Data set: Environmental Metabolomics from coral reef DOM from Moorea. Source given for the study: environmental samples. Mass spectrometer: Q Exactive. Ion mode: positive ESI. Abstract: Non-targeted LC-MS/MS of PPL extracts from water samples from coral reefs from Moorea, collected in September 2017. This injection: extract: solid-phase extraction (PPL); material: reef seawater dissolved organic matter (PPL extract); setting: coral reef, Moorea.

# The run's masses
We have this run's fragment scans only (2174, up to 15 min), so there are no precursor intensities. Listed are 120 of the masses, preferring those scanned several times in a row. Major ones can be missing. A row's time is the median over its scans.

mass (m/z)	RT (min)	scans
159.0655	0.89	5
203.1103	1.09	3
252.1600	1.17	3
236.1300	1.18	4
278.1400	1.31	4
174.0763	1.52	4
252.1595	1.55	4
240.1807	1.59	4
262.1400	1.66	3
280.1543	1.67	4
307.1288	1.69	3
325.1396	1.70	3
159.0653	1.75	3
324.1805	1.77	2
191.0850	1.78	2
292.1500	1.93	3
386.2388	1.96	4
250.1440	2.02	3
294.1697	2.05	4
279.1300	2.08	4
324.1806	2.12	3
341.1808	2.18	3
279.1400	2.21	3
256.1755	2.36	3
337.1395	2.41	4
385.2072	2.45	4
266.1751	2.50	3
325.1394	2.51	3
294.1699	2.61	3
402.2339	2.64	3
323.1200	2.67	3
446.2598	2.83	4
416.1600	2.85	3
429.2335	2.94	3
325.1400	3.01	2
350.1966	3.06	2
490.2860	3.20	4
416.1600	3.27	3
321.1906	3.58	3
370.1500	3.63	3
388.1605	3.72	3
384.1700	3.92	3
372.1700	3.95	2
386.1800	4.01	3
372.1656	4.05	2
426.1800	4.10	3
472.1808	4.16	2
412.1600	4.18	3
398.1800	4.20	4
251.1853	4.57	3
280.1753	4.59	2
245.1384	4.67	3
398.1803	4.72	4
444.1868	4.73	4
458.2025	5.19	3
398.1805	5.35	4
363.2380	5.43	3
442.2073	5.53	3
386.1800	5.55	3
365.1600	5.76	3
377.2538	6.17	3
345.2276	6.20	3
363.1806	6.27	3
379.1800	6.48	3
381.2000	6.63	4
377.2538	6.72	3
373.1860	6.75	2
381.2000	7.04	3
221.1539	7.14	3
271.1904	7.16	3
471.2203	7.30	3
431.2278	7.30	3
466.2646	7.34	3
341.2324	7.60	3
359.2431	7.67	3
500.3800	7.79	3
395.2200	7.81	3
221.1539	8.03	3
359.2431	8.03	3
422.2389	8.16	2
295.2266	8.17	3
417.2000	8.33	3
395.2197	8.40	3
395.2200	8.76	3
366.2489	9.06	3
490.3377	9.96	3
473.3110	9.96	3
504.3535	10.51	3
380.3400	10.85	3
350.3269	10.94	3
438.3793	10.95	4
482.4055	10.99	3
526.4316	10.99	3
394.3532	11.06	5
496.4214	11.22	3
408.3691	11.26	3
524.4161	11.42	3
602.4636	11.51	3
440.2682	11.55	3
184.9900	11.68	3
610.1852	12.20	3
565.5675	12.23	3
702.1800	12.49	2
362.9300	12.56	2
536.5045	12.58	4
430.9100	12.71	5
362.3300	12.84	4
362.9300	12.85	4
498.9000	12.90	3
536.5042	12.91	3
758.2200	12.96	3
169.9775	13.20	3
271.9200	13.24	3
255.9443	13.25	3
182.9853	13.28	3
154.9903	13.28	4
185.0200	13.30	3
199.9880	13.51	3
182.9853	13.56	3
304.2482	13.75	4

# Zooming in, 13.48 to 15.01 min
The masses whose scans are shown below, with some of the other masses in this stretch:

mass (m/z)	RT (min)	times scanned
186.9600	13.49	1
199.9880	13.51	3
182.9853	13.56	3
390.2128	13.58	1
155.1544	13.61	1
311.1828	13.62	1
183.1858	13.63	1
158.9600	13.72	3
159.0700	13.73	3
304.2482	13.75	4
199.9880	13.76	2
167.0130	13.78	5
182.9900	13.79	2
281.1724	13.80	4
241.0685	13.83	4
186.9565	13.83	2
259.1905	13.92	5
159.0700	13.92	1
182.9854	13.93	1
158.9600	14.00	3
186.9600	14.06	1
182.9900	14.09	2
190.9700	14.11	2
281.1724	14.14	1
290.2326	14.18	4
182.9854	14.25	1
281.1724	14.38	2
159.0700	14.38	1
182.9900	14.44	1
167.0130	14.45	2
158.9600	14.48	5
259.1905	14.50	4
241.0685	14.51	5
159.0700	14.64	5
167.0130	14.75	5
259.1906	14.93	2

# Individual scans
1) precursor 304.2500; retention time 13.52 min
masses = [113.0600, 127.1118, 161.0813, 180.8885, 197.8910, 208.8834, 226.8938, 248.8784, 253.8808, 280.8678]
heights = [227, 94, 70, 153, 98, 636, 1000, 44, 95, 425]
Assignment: Small ions: 161.0813 C7H13O4+, 127.1118 C8H15O+.

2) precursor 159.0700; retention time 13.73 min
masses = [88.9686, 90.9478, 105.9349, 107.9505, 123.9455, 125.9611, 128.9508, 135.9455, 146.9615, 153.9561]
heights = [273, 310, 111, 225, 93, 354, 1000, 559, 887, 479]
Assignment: Reads as inorganic or metal-containing ion. Confidence 0.80.

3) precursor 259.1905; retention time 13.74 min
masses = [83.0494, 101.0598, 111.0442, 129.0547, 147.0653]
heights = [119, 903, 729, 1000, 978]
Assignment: [M+H]+ of C14H26O4; probably Mono(2-ethylhexyl) adipate, CCCCC(CC)COC(=O)CCCCC(=O)O or a near isomer. Confidence 0.82. Likely class: Fatty Acyls.
Peak assignments:
147.0653: C6H11O4+ (C8H16 lost)
129.0547: C6H9O3+ (C8H18O lost)
111.0442: C6H7O2+
101.0598: C5H9O2+ (C9H18O2 lost)
83.0494: C5H7O+ (C9H20O3 lost)
Ranked candidates for C14H26O4 [M+H]+:
Mono(2-ethylhexyl) adipate, CCCCC(CC)COC(=O)CCCCC(=O)O 0.26
Diisobutyl adipate, CC(C)COC(=O)CCCCC(=O)OCC(C)C 0.04
not listed 0.70

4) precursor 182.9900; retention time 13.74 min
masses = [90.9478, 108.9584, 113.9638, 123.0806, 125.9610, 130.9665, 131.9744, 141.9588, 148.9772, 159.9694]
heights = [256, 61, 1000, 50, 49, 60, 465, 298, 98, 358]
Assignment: Reads as inorganic or metal-containing ion. Confidence 0.80.

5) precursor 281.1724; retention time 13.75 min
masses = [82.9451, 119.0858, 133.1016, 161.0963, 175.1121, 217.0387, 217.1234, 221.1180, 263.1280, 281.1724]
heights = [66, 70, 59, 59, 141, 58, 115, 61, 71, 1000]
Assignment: The ion is C14H26NaO4+. This ion alone may not settle the call.

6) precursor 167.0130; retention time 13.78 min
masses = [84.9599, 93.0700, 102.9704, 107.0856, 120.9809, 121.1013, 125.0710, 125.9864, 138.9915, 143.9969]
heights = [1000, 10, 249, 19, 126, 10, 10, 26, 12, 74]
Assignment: Reads as inorganic or metal-containing ion. Confidence 0.80.

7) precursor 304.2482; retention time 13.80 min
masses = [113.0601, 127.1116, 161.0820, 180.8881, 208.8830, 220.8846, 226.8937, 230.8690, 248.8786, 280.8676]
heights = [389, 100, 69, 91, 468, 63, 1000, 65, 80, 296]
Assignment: Small ions: 161.0820 C8H9N4+, 127.1116 C8H15O+.

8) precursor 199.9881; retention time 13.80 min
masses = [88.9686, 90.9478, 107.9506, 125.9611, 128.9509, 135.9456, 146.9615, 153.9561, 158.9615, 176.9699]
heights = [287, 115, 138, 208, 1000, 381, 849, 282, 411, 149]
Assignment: Reads as inorganic or metal-containing ion. Confidence 0.80.

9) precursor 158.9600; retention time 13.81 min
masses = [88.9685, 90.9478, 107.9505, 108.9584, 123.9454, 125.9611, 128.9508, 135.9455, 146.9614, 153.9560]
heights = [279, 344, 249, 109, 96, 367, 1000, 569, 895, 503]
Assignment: Reads as inorganic or metal-containing ion. Confidence 0.80.

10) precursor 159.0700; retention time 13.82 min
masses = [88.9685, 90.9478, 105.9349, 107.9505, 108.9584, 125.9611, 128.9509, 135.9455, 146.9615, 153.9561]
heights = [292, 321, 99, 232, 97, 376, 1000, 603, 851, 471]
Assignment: Reads as inorganic or metal-containing ion. A better scan would help confirm this. Confidence 0.78.

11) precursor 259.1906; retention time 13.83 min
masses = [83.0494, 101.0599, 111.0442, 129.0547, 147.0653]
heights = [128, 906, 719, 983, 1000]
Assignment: [M+H]+ of C14H26O4; probably Mono(2-ethylhexyl) adipate, CCCCC(CC)COC(=O)CCCCC(=O)O or a near isomer. Confidence 0.82. Likely class: Fatty Acyls.
Peak assignments:
147.0653: C6H11O4+ (C8H16 lost)
129.0547: C6H9O3+ (C8H18O lost)
111.0442: C6H7O2+
101.0599: C5H9O2+ (C9H18O2 lost)
83.0494: C5H7O+ (C9H20O3 lost)
Ranked candidates for C14H26O4 [M+H]+:
Mono(2-ethylhexyl) adipate, CCCCC(CC)COC(=O)CCCCC(=O)O 0.26
Diisobutyl adipate, CC(C)COC(=O)CCCCC(=O)OCC(C)C 0.04
not listed 0.70

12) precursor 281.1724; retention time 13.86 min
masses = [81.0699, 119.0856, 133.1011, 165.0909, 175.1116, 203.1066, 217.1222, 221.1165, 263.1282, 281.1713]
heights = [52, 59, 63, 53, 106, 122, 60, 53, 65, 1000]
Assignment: The ion is C14H26NaO4+. This ion alone may not settle the call. Confidence 0.98.
Peak assignments:
281.1713: precursor
175.1116: C12H15O+
133.1011: C10H13+
119.0856: C9H11+
81.0699: C6H9+

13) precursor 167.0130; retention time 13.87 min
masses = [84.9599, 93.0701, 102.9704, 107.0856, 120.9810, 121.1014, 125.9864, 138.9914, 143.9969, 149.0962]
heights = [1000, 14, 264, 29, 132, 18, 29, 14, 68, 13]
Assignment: Reads as inorganic or metal-containing ion. Confidence 0.80.

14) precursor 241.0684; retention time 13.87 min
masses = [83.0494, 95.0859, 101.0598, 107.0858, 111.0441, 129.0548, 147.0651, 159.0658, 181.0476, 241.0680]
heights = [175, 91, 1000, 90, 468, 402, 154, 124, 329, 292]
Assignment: C9H14NaO6+; most likely C9H14O6 as [M+Na]+. No structure assigned. Confidence 0.95.
Peak assignments:
241.0680: precursor
181.0476: C7H10NaO4+ (C2H4O2 lost)
159.0658: C7H11O4+ (C2H3NaO2 lost)
147.0651: C6H11O4+ (C3H3NaO2 lost)
129.0548: C6H9O3+ (C3H5NaO3 lost)
111.0441: C6H7O2+ (C3H7NaO4 lost)
101.0598: C5H9O2+ (C4H5NaO4 lost)
95.0859: C7H11+ (C2H3NaO6 lost)
83.0494: C5H7O+ (C4H7NaO5 lost)

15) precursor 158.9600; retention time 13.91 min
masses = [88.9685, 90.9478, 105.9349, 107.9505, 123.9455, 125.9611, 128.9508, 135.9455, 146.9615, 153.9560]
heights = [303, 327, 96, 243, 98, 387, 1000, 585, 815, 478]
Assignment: Reads as inorganic or metal-containing ion. Confidence 0.80.

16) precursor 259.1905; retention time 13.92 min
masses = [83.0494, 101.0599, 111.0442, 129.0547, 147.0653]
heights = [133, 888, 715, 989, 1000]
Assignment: [M+H]+ of C14H26O4; probably Mono(2-ethylhexyl) adipate, CCCCC(CC)COC(=O)CCCCC(=O)O or a near isomer. Confidence 0.82. Likely class: Fatty Acyls.
Peak assignments:
147.0653: C6H11O4+ (C8H16 lost)
129.0547: C6H9O3+ (C8H18O lost)
111.0442: C6H7O2+
101.0599: C5H9O2+ (C9H18O2 lost)
83.0494: C5H7O+ (C9H20O3 lost)
Ranked candidates for C14H26O4 [M+H]+:
Mono(2-ethylhexyl) adipate, CCCCC(CC)COC(=O)CCCCC(=O)O 0.26
Diisobutyl adipate, CC(C)COC(=O)CCCCC(=O)OCC(C)C 0.04
not listed 0.70

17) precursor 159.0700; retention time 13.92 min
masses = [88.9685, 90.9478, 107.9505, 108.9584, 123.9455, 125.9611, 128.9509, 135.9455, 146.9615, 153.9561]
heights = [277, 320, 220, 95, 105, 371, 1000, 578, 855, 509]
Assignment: Reads as inorganic or metal-containing ion. A better scan would help confirm this. Confidence 0.78.

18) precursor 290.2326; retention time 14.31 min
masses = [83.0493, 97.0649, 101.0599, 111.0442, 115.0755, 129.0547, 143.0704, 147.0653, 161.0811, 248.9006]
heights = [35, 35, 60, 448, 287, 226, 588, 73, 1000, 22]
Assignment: The ion is C15H32NO4+. Confidence 0.98.
Peak assignments:
161.0811: C7H13O4+ (C8H19N lost)
147.0653: C6H11O4+ (C9H21N lost)
143.0704: C7H11O3+
129.0547: C6H9O3+
115.0755: C6H11O2+ (C9H21NO2 lost)
111.0442: C6H7O2+
101.0599: C5H9O2+ (C10H23NO2 lost)

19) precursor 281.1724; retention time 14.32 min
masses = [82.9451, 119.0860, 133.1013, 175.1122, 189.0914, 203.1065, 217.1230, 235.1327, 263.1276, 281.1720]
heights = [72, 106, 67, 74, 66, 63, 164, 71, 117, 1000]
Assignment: The ion is C14H26NaO4+. This ion alone may not settle the call.

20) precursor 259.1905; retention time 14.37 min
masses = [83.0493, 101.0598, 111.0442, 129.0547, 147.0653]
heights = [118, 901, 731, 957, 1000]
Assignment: [M+H]+ of C14H26O4; probably Mono(2-ethylhexyl) adipate, CCCCC(CC)COC(=O)CCCCC(=O)O or a near isomer. Confidence 0.82. Likely class: Fatty Acyls.
Peak assignments:
147.0653: C6H11O4+ (C8H16 lost)
129.0547: C6H9O3+ (C8H18O lost)
111.0442: C6H7O2+
101.0598: C5H9O2+ (C9H18O2 lost)
83.0493: C5H7O+ (C9H20O3 lost)
Ranked candidates for C14H26O4 [M+H]+:
Mono(2-ethylhexyl) adipate, CCCCC(CC)COC(=O)CCCCC(=O)O 0.26
Diisobutyl adipate, CC(C)COC(=O)CCCCC(=O)OCC(C)C 0.04
not listed 0.70

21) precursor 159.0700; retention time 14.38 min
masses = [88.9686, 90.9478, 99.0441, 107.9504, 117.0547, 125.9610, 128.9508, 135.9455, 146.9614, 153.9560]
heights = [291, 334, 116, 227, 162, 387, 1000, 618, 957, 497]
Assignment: Reads as inorganic or metal-containing ion. A better scan would help confirm this. Confidence 0.78.

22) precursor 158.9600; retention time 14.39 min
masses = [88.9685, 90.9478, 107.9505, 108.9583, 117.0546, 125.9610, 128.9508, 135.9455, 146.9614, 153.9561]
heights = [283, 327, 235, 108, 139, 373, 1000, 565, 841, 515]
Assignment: Reads as inorganic or metal-containing ion. Confidence 0.80.

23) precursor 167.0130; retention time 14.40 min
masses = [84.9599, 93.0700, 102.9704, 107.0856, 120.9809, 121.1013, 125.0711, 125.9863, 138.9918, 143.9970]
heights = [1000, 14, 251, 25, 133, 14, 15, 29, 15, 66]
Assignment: Reads as inorganic or metal-containing ion. Confidence 0.80.

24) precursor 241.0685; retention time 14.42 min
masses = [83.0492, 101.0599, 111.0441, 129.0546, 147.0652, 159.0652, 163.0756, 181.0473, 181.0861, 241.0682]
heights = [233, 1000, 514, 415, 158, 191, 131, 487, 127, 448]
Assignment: C9H14NaO6+; most likely C9H14O6 as [M+Na]+. No structure assigned. Confidence 0.96.
Peak assignments:
241.0682: precursor
181.0473: C7H10NaO4+ (C2H4O2 lost)
159.0652: C7H11O4+ (C2H3NaO2 lost)
147.0652: C6H11O4+ (C3H3NaO2 lost)
129.0546: C6H9O3+ (C3H5NaO3 lost)
111.0441: C6H7O2+ (C3H7NaO4 lost)
101.0599: C5H9O2+ (C4H5NaO4 lost)
83.0492: C5H7O+ (C4H7NaO5 lost)

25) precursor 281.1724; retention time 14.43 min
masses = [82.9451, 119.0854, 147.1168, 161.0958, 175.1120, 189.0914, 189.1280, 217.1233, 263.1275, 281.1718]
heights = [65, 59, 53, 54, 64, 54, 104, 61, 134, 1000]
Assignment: The ion is C14H26NaO4+. Confidence 0.98. Likely class: Fatty Acyls. This ion alone may not settle the call.
Peak assignments:
281.1718: precursor
189.1280: C13H17O+
175.1120: C12H15O+
161.0958: C11H13O+
147.1168: C11H15+
119.0854: C9H11+

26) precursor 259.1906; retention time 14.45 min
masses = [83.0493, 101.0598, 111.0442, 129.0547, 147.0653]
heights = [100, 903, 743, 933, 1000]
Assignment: [M+H]+ of C14H26O4; probably Mono(2-ethylhexyl) adipate, CCCCC(CC)COC(=O)CCCCC(=O)O or a near isomer. Confidence 0.82. Likely class: Fatty Acyls.
Peak assignments:
147.0653: C6H11O4+ (C8H16 lost)
129.0547: C6H9O3+ (C8H18O lost)
111.0442: C6H7O2+
101.0598: C5H9O2+ (C9H18O2 lost)
83.0493: C5H7O+ (C9H20O3 lost)
Ranked candidates for C14H26O4 [M+H]+:
Mono(2-ethylhexyl) adipate, CCCCC(CC)COC(=O)CCCCC(=O)O 0.26
Diisobutyl adipate, CC(C)COC(=O)CCCCC(=O)OCC(C)C 0.04
not listed 0.70

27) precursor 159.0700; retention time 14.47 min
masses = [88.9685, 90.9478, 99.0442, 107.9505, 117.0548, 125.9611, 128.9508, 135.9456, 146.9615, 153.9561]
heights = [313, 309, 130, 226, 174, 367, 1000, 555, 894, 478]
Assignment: Reads as inorganic or metal-containing ion. A better scan would help confirm this. Confidence 0.78.

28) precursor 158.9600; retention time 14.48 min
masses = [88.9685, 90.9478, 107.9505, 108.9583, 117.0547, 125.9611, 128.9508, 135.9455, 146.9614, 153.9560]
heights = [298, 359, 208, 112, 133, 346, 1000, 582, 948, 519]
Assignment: Reads as inorganic or metal-containing ion. Confidence 0.80.

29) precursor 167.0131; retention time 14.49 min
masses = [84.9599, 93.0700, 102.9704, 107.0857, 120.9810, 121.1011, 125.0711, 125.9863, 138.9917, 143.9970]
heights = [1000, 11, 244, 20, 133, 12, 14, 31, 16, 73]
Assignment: Reads as inorganic or metal-containing ion. Confidence 0.80.

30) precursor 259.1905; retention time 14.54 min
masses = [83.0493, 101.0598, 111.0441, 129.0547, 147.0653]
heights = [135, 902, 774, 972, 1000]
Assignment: [M+H]+ of C14H26O4; probably Mono(2-ethylhexyl) adipate, CCCCC(CC)COC(=O)CCCCC(=O)O or a near isomer. Confidence 0.82.
Peak assignments:
147.0653: C6H11O4+ (C8H16 lost)
129.0547: C6H9O3+ (C8H18O lost)
111.0441: C6H7O2+
101.0598: C5H9O2+ (C9H18O2 lost)
83.0493: C5H7O+ (C9H20O3 lost)
Ranked candidates for C14H26O4 [M+H]+:
Mono(2-ethylhexyl) adipate, CCCCC(CC)COC(=O)CCCCC(=O)O 0.26
Diisobutyl adipate, CC(C)COC(=O)CCCCC(=O)OCC(C)C 0.04
not listed 0.70

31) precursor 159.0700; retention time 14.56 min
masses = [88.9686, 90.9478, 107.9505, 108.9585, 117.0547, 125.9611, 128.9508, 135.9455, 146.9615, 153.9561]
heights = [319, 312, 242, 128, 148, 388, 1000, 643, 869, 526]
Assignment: Reads as inorganic or metal-containing ion. A better scan would help confirm this. Confidence 0.78.

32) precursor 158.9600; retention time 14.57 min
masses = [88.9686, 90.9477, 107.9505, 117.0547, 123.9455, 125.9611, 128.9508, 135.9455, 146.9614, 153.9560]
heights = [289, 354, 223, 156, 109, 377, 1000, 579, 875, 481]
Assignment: Reads as inorganic or metal-containing ion. Confidence 0.80.

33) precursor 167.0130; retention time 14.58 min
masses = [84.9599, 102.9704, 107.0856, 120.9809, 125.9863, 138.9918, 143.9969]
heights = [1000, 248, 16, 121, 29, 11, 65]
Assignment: Reads as inorganic or metal-containing ion. Confidence 0.80.

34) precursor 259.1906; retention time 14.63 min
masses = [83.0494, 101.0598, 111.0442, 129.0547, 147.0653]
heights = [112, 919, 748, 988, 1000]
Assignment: [M+H]+ of C14H26O4; probably Mono(2-ethylhexyl) adipate, CCCCC(CC)COC(=O)CCCCC(=O)O or a near isomer. Confidence 0.82. Likely class: Fatty Acyls.
Peak assignments:
147.0653: C6H11O4+ (C8H16 lost)
129.0547: C6H9O3+ (C8H18O lost)
111.0442: C6H7O2+
101.0598: C5H9O2+ (C9H18O2 lost)
83.0494: C5H7O+ (C9H20O3 lost)
Ranked candidates for C14H26O4 [M+H]+:
Mono(2-ethylhexyl) adipate, CCCCC(CC)COC(=O)CCCCC(=O)O 0.26
Diisobutyl adipate, CC(C)COC(=O)CCCCC(=O)OCC(C)C 0.04
not listed 0.70

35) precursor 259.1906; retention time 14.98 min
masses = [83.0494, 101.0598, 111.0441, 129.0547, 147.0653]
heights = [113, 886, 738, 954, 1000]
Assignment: [M+H]+ of C14H26O4; probably Mono(2-ethylhexyl) adipate, CCCCC(CC)COC(=O)CCCCC(=O)O or a near isomer. Confidence 0.82.
Peak assignments:
147.0653: C6H11O4+ (C8H16 lost)
129.0547: C6H9O3+ (C8H18O lost)
111.0441: C6H7O2+
101.0598: C5H9O2+ (C9H18O2 lost)
83.0494: C5H7O+ (C9H20O3 lost)
Ranked candidates for C14H26O4 [M+H]+:
Mono(2-ethylhexyl) adipate, CCCCC(CC)COC(=O)CCCCC(=O)O 0.26
Diisobutyl adipate, CC(C)COC(=O)CCCCC(=O)OCC(C)C 0.04
not listed 0.70

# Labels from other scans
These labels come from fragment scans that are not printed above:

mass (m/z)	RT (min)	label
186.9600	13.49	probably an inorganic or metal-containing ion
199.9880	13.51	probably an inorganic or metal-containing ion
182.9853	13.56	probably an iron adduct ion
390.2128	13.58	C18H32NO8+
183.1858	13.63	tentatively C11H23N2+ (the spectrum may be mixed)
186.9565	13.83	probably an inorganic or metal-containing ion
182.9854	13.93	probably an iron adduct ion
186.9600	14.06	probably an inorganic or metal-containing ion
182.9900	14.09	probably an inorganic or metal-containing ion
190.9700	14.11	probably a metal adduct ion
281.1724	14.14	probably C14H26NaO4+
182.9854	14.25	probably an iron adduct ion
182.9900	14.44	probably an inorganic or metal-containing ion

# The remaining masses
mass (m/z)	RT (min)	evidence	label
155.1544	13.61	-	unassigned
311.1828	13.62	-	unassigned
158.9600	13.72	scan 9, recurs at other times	probably an inorganic or metal-containing ion (perhaps background, or a peak's tail)
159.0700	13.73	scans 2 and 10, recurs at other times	probably an inorganic or metal-containing ion (perhaps background, or a peak's tail)
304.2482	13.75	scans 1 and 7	unassigned
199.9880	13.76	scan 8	probably an inorganic or metal-containing ion
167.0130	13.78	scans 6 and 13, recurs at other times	probably an inorganic or metal-containing ion (perhaps background, or a peak's tail)
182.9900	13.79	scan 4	probably an inorganic or metal-containing ion
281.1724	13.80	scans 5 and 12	probably C14H26NaO4+
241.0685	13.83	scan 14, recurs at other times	probably C9H14O6 [M+Na]+ (perhaps background, or a peak's tail)
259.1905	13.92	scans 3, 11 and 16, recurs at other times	likely Mono(2-ethylhexyl) adipate or an isomer, C14H26O4 [M+H]+, usually a lab contaminant (perhaps background, or a peak's tail)
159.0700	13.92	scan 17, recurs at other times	probably an inorganic or metal-containing ion (perhaps background, or a peak's tail)
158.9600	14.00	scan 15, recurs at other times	probably an inorganic or metal-containing ion (perhaps background, or a peak's tail)
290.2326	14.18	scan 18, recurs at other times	C15H32NO4+ (perhaps background, or a peak's tail)
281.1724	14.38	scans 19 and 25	probably C14H26NaO4+
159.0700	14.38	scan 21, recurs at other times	probably an inorganic or metal-containing ion (perhaps background, or a peak's tail)
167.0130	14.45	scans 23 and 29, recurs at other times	probably an inorganic or metal-containing ion (perhaps background, or a peak's tail)
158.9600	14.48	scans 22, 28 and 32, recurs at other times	probably an inorganic or metal-containing ion (perhaps background, or a peak's tail)
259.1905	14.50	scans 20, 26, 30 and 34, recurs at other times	likely Mono(2-ethylhexyl) adipate or an isomer, C14H26O4 [M+H]+, usually a lab contaminant (perhaps background, or a peak's tail)
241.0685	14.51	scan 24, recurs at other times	probably C9H14O6 [M+Na]+ (perhaps background, or a peak's tail)
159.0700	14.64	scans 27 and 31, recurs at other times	probably an inorganic or metal-containing ion (perhaps background, or a peak's tail)
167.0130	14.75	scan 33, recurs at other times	probably an inorganic or metal-containing ion (perhaps background, or a peak's tail)
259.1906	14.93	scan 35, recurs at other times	likely Mono(2-ethylhexyl) adipate or an isomer, C14H26O4 [M+H]+, usually a lab contaminant (perhaps background, or a peak's tail)